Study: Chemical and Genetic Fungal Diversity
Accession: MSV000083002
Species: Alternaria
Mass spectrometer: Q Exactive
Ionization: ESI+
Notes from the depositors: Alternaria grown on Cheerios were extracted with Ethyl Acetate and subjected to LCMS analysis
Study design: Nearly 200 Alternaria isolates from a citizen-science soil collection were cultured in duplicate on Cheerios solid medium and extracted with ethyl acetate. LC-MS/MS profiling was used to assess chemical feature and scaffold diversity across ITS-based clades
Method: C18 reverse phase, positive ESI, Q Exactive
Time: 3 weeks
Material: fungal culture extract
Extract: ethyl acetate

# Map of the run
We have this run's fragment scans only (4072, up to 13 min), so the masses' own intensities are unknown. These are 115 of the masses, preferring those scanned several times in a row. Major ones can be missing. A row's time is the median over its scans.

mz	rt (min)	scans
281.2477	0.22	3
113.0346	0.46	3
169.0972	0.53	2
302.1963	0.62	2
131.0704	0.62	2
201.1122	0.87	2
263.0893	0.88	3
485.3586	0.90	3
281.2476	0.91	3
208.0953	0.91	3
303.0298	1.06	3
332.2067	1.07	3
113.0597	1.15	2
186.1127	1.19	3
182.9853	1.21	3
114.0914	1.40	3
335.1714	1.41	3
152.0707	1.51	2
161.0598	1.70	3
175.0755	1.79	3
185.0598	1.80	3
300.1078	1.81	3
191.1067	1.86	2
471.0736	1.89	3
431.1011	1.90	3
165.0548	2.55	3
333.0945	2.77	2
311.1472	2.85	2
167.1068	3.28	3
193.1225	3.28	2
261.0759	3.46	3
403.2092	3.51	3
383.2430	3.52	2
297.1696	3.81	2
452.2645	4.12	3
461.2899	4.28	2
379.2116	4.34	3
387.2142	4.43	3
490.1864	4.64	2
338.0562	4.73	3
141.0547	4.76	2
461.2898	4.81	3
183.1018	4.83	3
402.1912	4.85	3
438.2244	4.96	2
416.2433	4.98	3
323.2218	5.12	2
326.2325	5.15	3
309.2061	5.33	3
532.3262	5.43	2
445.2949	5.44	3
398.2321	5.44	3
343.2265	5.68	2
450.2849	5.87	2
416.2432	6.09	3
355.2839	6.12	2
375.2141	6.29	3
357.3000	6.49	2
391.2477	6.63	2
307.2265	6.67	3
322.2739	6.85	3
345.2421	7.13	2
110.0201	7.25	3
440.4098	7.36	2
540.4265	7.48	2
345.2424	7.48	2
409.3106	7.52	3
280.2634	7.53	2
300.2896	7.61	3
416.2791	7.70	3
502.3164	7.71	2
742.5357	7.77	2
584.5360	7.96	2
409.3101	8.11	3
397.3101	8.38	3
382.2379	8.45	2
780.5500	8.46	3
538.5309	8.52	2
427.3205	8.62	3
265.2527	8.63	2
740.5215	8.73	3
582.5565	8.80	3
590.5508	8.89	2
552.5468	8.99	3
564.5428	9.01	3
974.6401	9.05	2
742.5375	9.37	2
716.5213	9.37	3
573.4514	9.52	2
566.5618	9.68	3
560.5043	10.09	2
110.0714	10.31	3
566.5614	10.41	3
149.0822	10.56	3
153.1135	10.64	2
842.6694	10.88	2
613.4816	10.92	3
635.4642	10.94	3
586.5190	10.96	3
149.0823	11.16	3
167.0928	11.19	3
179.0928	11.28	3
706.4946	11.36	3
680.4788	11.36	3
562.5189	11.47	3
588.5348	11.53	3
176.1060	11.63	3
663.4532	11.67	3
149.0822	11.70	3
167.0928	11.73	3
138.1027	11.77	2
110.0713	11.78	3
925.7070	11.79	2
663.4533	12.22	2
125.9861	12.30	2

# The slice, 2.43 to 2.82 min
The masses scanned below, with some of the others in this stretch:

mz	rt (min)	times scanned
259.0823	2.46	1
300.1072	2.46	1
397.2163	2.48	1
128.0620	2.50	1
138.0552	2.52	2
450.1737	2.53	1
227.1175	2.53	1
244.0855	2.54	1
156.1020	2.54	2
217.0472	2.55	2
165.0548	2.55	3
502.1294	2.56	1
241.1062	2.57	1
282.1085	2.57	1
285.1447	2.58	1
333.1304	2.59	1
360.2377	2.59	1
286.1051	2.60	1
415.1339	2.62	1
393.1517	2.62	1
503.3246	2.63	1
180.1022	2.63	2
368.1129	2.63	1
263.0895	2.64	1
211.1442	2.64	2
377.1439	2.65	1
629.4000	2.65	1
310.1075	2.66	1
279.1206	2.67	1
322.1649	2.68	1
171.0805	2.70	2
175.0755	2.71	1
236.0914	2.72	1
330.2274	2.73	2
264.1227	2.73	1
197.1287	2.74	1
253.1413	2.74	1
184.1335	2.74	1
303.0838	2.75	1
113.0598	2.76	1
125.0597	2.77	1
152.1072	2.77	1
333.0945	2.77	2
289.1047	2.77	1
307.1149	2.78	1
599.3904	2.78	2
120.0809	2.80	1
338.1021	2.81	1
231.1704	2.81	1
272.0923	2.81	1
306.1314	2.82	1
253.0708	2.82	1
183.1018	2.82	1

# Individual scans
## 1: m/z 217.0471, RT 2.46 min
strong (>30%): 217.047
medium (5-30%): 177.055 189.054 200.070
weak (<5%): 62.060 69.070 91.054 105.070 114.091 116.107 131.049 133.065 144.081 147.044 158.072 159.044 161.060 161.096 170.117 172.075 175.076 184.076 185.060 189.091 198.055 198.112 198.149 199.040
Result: The ion is C10H10NaO4+. This ion alone may not settle the call.

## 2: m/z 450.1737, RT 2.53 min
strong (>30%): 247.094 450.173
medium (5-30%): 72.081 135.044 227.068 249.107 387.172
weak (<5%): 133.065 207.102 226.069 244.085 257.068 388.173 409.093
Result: Ion formula probably C20H29NNaO9+. Likely class: Organooxygen compounds.
Peak formulas, by exact mass: 72.081 = C4H10N+; 133.065 = C9H9O+; 135.044 = C8H7O2+; 207.102 = C12H15O3+; 226.069 = C8H13NNaO5+; 227.068 = C12H12NaO3+; 247.094 = C12H16NaO4+; 450.173 = C20H29NNaO9+ (precursor)

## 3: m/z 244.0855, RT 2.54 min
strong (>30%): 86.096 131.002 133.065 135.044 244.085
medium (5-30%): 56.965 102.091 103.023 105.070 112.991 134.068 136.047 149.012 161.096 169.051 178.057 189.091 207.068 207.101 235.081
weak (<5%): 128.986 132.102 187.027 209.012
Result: Small ions: 105.070 C8H9+, 102.091 C5H12NO+, 86.096 C5H12N+.

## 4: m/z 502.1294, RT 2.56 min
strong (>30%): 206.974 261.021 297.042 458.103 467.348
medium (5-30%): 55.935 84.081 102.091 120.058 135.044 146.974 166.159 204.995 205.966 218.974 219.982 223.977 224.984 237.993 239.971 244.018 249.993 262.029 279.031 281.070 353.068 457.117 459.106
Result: Probably not a sample metabolite as such: iron adduct ion, FeC16H34N2O10S+.

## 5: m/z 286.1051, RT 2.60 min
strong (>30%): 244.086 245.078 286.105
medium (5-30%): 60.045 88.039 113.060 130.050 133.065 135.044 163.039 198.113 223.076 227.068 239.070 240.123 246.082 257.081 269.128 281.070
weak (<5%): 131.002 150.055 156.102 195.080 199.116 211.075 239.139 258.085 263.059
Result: The ion is C14H17NNaO4+. This ion alone may not settle the call.
Peak formulas, by exact mass: 60.045 = C2H6NO+; 88.039 = C3H6NO2+; 113.060 = C6H9O2+; 130.050 = C5H8NO3+; 133.065 = C9H9O+; 135.044 = C8H7O2+; 150.055 = C8H8NO2+; 156.102 = C8H14NO2+; 163.039 = C9H7O3+; 195.080 = C14H11O+; 198.113 = C10H16NO3+ (loss of C4HNaO); 211.075 = C14H11O2+; 227.068 = C12H12NaO3+ (loss of C2H5NO); 245.078 = C12H14NaO4+ (loss of C2H3N); 286.105 = C14H17NNaO4+ (precursor)

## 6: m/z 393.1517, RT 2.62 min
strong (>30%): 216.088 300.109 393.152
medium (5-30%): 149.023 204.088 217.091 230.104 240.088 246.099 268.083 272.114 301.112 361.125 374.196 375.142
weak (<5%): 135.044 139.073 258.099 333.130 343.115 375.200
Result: Tentatively COC(=O)NC(C(=O)OC)C(O)Cc1c(C)nc2n(C)c3nc[nH]c3c(=O)n12 (C16H20N6O6, [M+H]+).
Peak formulas, by exact mass: 135.044 = C8H7O2+; 149.023 = C8H5O3+; 204.088 = C9H10N5O+; 216.088 = C10H10N5O+; 230.104 = C11H12N5O+; 240.088 = C12H10N5O+; 246.099 = C11H12N5O2+; 258.099 = C12H12N5O2+; 268.083 = C13H10N5O2+; 272.114 = C13H14N5O2+; 300.109 = C14H14N5O3+ (loss of C2H7NO3); 333.130 = C14H17N6O4+ (loss of C2H4O2); 343.115 = C15H15N6O4+; 361.125 = C15H17N6O5+ (loss of CH4O); 375.142 = C16H19N6O5+ (loss of H2O); 393.152 = C16H21N6O6+ (precursor)
Possible structures for C16H20N6O6 [M+H]+ (probability): COC(=O)NC(C(=O)OC)C(O)Cc1c(C)nc2n(C)c3nc[nH]c3c(=O)n12 (0.66); COC(=O)NC(CC(O)c1c(C)nc2n(C)c3nc[nH]c3c(=O)n12)C(=O)OC (in silico) (0.03); not listed (0.31)

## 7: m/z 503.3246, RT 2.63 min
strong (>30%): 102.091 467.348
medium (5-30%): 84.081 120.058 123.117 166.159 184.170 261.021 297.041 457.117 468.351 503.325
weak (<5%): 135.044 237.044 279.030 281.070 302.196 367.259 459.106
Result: Mass differences fit HCl to 467.348. Small ions: 166.159 C11H20N+, 123.117 C9H15+, 102.091 C5H12NO+, 84.081 C5H10N+.

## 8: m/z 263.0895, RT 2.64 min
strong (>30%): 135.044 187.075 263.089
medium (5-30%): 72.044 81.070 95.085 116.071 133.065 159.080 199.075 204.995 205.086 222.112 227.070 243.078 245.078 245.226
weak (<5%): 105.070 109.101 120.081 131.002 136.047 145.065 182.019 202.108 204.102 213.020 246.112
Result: Ion formula probably C12H16NaO5+. This scan alone may not settle the call.
Peak formulas, by exact mass: 81.070 = C6H9+; 95.085 = C7H11+; 105.070 = C8H9+; 109.101 = C8H13+; 133.065 = C9H9O+; 135.044 = C8H7O2+; 145.065 = C10H9O+; 159.080 = C11H11O+; 187.075 = C12H11O2+; 205.086 = C12H13O3+; 245.078 = C12H14NaO4+ (loss of H2O); 263.089 = C12H16NaO5+ (precursor)
Possible structures for C12H16O5 [M+Na]+ (probability): CMPF, CCCc1oc(CCC(=O)O)c(C(=O)O)c1C (0.22); not listed (0.78)

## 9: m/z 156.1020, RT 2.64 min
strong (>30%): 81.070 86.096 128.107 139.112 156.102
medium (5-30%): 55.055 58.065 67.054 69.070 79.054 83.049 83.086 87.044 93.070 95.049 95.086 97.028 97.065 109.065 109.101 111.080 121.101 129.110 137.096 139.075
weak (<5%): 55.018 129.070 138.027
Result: Tentatively Bemegride, CCC1(C)CC(=O)NC(=O)C1 or a related isomer (C8H13NO2, [M+H]+).
Peak formulas, by exact mass: 55.018 = C3H3O+; 55.055 = C4H7+; 58.065 = C3H8N+ (loss of C5H6O2); 67.054 = C5H7+ (loss of C3H7NO2); 69.070 = C5H9+ (loss of C3H5NO2); 79.054 = C6H7+ (loss of C2H7NO2); 81.070 = C6H9+ (loss of C2H5NO2); 83.049 = C5H7O+ (loss of C3H7NO); 83.086 = C6H11+ (loss of C2H3NO2); 86.096 = C5H12N+ (loss of C3H2O2); 87.044 = C4H7O2+ (loss of C4H7N); 93.070 = C7H9+ (loss of CH5NO2); 95.049 = C6H7O+ (loss of C2H7NO); 95.086 = C7H11+ (loss of CH3NO2); 97.028 = C5H5O2+ (loss of C3H9N); 97.065 = C6H9O+ (loss of C2H5NO); 109.065 = C7H9O+ (loss of CH5NO); 111.080 = C7H11O+ (loss of CH3NO); 128.107 = C7H14NO+ (loss of CO); 139.075 = C8H11O2+ (loss of NH3); 156.102 = C8H14NO2+ (precursor)
Possible structures for C8H13NO2 [M+H]+ (probability): Bemegride, CCC1(C)CC(=O)NC(=O)C1 (0.35); 3,3-diethylpyrrolidine-2,5-dione, CCC1(CC)CC(=O)NC1=O (0.05); not listed (0.60)

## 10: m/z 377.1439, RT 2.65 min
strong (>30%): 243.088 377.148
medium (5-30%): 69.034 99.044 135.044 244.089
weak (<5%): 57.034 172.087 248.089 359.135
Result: Likely Riboflavin, Cc1cc2nc3c(=O)[nH]c(=O)nc-3n(CC(O)C(O)C(O)CO)c2cc1C (C17H20N4O6, [M+H]+).
Peak formulas, by exact mass: 57.034 = C3H5O+; 69.034 = C4H5O+; 99.044 = C5H7O2+; 135.044 = C8H7O2+; 172.087 = C10H10N3+; 243.088 = C12H11N4O2+; 359.135 = C17H19N4O5+ (loss of H2O); 377.148 = C17H21N4O6+ (precursor)
Possible structures for C17H20N4O6 [M+H]+ (probability): Riboflavin, Cc1cc2nc3c(=O)[nH]c(=O)nc-3n(CC(O)C(O)C(O)CO)c2cc1C (0.90); not listed (0.10)

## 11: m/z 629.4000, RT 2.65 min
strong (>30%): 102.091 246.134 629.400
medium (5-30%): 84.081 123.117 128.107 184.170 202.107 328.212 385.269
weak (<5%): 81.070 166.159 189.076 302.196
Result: Ion formula probably C32H57N2O10+.
Peak formulas, by exact mass: 81.070 = C6H9+; 84.081 = C5H10N+; 102.091 = C5H12NO+; 123.117 = C9H15+; 128.107 = C7H14NO+; 166.159 = C11H20N+; 184.170 = C11H22NO+; 189.076 = C8H13O5+; 202.107 = C9H16NO4+; 246.134 = C11H20NO5+; 302.196 = C15H28NO5+; 328.212 = C17H30NO5+; 385.269 = C20H37N2O5+; 629.400 = C32H57N2O10+ (precursor)
Possible structures for C32H56N2O10 [M+H]+ (probability): CC1(C)CC(OC(=O)CCC(=O)OCCOC(=O)CCC(=O)OC2CC(C)(C)N(CCO)C(C)(C)C2)CC(C)(C)N1CCO (in silico) (0.14); not listed (0.86)

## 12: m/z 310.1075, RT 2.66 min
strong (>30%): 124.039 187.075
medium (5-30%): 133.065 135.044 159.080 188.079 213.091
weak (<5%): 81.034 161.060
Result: Ion formula probably C18H16NO4+.
Peak formulas, by exact mass: 81.034 = C5H5O+; 124.039 = C6H6NO2+; 133.065 = C9H9O+; 135.044 = C8H7O2+; 159.080 = C11H11O+; 161.060 = C10H9O2+; 187.075 = C12H11O2+; 213.091 = C14H13O2+ (loss of C4H3NO2)

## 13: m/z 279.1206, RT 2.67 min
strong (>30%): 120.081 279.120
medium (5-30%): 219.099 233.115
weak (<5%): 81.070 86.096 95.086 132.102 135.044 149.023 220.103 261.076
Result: Mass differences fit CH2O2 to 233.115, C2H4O2 to 219.099. Small ions: 120.081 C8H10N+, 95.086 C7H11+, 86.096 C5H12N+, 81.070 C6H9+.

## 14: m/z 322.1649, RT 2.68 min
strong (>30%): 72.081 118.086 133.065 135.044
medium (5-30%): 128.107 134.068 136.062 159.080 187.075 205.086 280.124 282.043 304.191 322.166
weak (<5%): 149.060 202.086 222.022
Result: Likely formula C17H23NO5 ([M+H]+, ion C17H24NO5+).
Peak formulas, by exact mass: 72.081 = C4H10N+; 118.086 = C5H12NO2+; 128.107 = C7H14NO+; 133.065 = C9H9O+; 135.044 = C8H7O2+; 149.060 = C9H9O2+; 159.080 = C11H11O+; 187.075 = C12H11O2+; 202.086 = C12H12NO2+; 205.086 = C12H13O3+; 322.166 = C17H24NO5+ (precursor)

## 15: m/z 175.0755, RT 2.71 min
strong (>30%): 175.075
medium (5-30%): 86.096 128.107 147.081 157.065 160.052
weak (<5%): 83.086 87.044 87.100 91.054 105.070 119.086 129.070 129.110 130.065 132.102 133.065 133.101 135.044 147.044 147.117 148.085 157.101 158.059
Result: Mass differences fit H2O to 157.065, CO to 147.081, C2H2O to 133.065, CH2O2 to 129.070. Small ions: 130.065 C9H8N+, 129.070 C10H9+, 128.107 C7H14NO+, 119.086 C9H11+, 105.070 C8H9+, 91.054 C7H7+, 86.096 C5H12N+.

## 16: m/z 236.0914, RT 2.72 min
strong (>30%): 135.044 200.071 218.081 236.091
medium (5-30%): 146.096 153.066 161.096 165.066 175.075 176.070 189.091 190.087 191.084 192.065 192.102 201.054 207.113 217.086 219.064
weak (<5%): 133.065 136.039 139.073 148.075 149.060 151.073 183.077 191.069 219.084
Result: The ion is C12H14NO4+.
Peak formulas, by exact mass: 133.065 = C9H9O+; 135.044 = C8H7O2+; 136.039 = C7H6NO2+; 146.096 = C10H12N+ (loss of C2H2O4); 148.075 = C9H10NO+ (loss of C3H4O3); 149.060 = C9H9O2+ (loss of C3H5NO2); 161.096 = C11H13O+ (loss of CHNO3); 175.075 = C11H11O2+ (loss of CH3NO2); 176.070 = C10H10NO2+ (loss of C2H4O2); 190.087 = C11H12NO2+ (loss of CH2O2); 192.065 = C10H10NO3+ (loss of C2H4O); 192.102 = C11H14NO2+ (loss of CO2); 200.071 = C12H10NO2+ (loss of 2 H2O); 201.054 = C12H9O3+ (loss of H2O + NH3); 218.081 = C12H12NO3+ (loss of H2O); 219.064 = C12H11O4+ (loss of NH3); 236.091 = C12H14NO4+ (precursor)

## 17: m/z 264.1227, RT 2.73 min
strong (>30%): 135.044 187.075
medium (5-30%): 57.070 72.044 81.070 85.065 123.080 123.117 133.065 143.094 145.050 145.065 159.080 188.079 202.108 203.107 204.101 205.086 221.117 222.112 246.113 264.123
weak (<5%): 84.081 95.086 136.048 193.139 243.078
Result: The ion is C14H18NO4+.
Peak formulas, by exact mass: 57.070 = C4H9+; 72.044 = C3H6NO+; 81.070 = C6H9+; 84.081 = C5H10N+; 85.065 = C5H9O+; 95.086 = C7H11+; 123.080 = C8H11O+; 123.117 = C9H15+; 133.065 = C9H9O+; 135.044 = C8H7O2+; 145.050 = C6H9O4+; 145.065 = C10H9O+; 159.080 = C11H11O+; 187.075 = C12H11O2+ (loss of C2H7NO2); 203.107 = C13H15O2+ (loss of CH3NO2); 204.101 = C12H14NO2+ (loss of C2H4O2); 205.086 = C12H13O3+ (loss of C2H5NO); 221.117 = C13H17O3+ (loss of HNCO); 222.112 = C12H16NO3+ (loss of C2H2O); 246.113 = C14H16NO3+ (loss of H2O); 264.123 = C14H18NO4+ (precursor)

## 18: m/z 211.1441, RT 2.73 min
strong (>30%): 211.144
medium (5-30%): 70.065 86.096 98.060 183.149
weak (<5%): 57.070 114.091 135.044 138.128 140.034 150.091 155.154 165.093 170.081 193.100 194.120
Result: The ion is C11H19N2O2+.
Peak formulas, by exact mass: 57.070 = C4H9+; 70.065 = C4H8N+; 86.096 = C5H12N+; 98.060 = C5H8NO+; 114.091 = C6H12NO+ (loss of C5H7NO); 138.128 = C9H16N+ (loss of C2H3NO2); 150.091 = C9H12NO+ (loss of C2H7NO); 155.154 = C9H19N2+ (loss of C2O2); 183.149 = C10H19N2O+ (loss of CO); 211.144 = C11H19N2O2+ (precursor)

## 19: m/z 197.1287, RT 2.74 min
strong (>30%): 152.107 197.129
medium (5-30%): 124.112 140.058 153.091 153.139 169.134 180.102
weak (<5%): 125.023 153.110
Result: The ion is C10H17N2O2+.
Peak formulas, by exact mass: 124.112 = C8H14N+ (loss of C2H3NO2); 140.058 = C6H8N2O2+•; 152.107 = C9H14NO+ (loss of CH3NO); 153.091 = C9H13O2+ (loss of CH4N2); 153.139 = C9H17N2+ (loss of CO2); 169.134 = C9H17N2O+ (loss of CO); 180.102 = C10H14NO2+ (loss of NH3); 197.129 = C10H17N2O2+ (precursor)

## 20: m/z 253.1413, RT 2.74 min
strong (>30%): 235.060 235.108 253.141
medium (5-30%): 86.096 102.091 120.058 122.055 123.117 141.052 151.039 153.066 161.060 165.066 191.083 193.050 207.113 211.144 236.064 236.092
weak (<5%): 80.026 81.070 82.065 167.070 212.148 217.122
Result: Small ions: 123.117 C9H15+, 102.091 C5H12NO+, 86.096 C5H12N+, 82.065 C5H8N+, 81.070 C6H9+.

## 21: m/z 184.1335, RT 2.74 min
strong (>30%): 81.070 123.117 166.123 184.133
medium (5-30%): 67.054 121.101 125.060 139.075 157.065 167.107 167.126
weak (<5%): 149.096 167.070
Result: The ion is C10H18NO2+.
Peak formulas, by exact mass: 67.054 = C5H7+; 81.070 = C6H9+; 123.117 = C9H15+ (loss of CH3NO2); 125.060 = C7H9O2+ (loss of C3H9N); 139.075 = C8H11O2+ (loss of C2H7N); 149.096 = C10H13O+ (loss of H2O + NH3); 166.123 = C10H16NO+ (loss of H2O); 167.107 = C10H15O2+ (loss of NH3); 184.133 = C10H18NO2+ (precursor)

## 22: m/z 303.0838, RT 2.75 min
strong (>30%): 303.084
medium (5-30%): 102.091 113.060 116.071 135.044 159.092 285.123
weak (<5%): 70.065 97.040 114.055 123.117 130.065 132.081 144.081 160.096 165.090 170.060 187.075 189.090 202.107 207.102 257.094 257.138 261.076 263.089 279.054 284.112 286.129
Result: Small ions: 144.081 C10H10N+, 132.081 C9H10N+, 130.065 C9H8N+, 116.071 C5H10NO2+, 114.055 C5H8NO2+, 113.060 C6H9O2+, 102.091 C5H12NO+, 97.040 C4H5N2O+, 70.065 C4H8N+. Formula candidates: C12H19N2O3S2+, score 0.36.

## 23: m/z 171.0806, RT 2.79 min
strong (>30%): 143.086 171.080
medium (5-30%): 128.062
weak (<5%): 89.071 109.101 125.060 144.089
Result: Likely formula C12H10O ([M+H]+, ion C12H11O+).
Peak formulas, by exact mass: 128.062 = C10H8+•; 143.086 = C11H11+ (loss of CO); 171.080 = C12H11O+ (precursor)

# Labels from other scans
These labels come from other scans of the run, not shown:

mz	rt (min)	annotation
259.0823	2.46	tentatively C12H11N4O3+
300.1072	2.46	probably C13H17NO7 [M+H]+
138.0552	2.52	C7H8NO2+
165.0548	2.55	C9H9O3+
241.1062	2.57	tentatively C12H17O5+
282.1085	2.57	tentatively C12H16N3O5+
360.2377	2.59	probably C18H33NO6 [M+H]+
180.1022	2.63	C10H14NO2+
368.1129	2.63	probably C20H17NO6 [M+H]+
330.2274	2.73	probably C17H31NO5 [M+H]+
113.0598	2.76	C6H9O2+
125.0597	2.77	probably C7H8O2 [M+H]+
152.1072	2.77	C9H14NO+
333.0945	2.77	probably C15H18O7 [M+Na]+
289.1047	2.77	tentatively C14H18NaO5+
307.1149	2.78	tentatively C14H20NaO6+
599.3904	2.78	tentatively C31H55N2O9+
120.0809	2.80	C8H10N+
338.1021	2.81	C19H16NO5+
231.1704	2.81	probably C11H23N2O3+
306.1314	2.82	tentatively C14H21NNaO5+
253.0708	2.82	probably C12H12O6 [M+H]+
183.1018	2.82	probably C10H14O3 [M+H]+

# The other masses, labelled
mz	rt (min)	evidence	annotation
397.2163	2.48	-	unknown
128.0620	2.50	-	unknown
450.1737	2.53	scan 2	tentatively C20H29NNaO9+
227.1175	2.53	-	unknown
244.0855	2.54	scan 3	unknown
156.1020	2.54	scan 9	tentatively Bemegride or an isomer, C8H13NO2 [M+H]+
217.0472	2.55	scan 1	probably C10H10NaO4+
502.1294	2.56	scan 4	probably an iron adduct ion
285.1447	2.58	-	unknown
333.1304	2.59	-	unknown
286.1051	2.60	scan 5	probably C14H17NNaO4+
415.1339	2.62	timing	probably [M+Na]+ of the molecule that gives 393.1517 (C16H20N6O6)
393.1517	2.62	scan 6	tentatively COC(=O)NC(C(=O)OC)C(O)Cc1c(C)nc2n(C)c3nc[nH]c3c(=O)n12, C16H20N6O6 [M+H]+
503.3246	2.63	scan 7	unknown
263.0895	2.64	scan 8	tentatively C12H16NaO5+
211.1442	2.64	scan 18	C11H19N2O2+
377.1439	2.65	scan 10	likely Riboflavin, C17H20N4O6 [M+H]+
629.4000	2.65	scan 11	tentatively C32H57N2O10+
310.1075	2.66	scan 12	tentatively C18H16NO4+
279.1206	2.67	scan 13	unknown
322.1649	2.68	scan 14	probably C17H23NO5 [M+H]+
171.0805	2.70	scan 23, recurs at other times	probably C12H10O [M+H]+ (perhaps background, or a peak's tail)
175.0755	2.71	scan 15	unknown
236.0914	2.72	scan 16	C12H14NO4+
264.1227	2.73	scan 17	C14H18NO4+
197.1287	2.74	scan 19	C10H17N2O2+
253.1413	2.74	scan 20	unknown
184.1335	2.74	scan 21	C10H18NO2+
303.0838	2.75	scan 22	unknown
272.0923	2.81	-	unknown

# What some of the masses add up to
- At 2.62 min, 2 masses probably come from one molecule, tentatively COC(=O)NC(C(=O)OC)C(O)Cc1c(C)nc2n(C)c3nc[nH]c3c(=O)n12 (C16H20N6O6): 393.1517 [M+H]+ and 415.1339 [M+Na]+.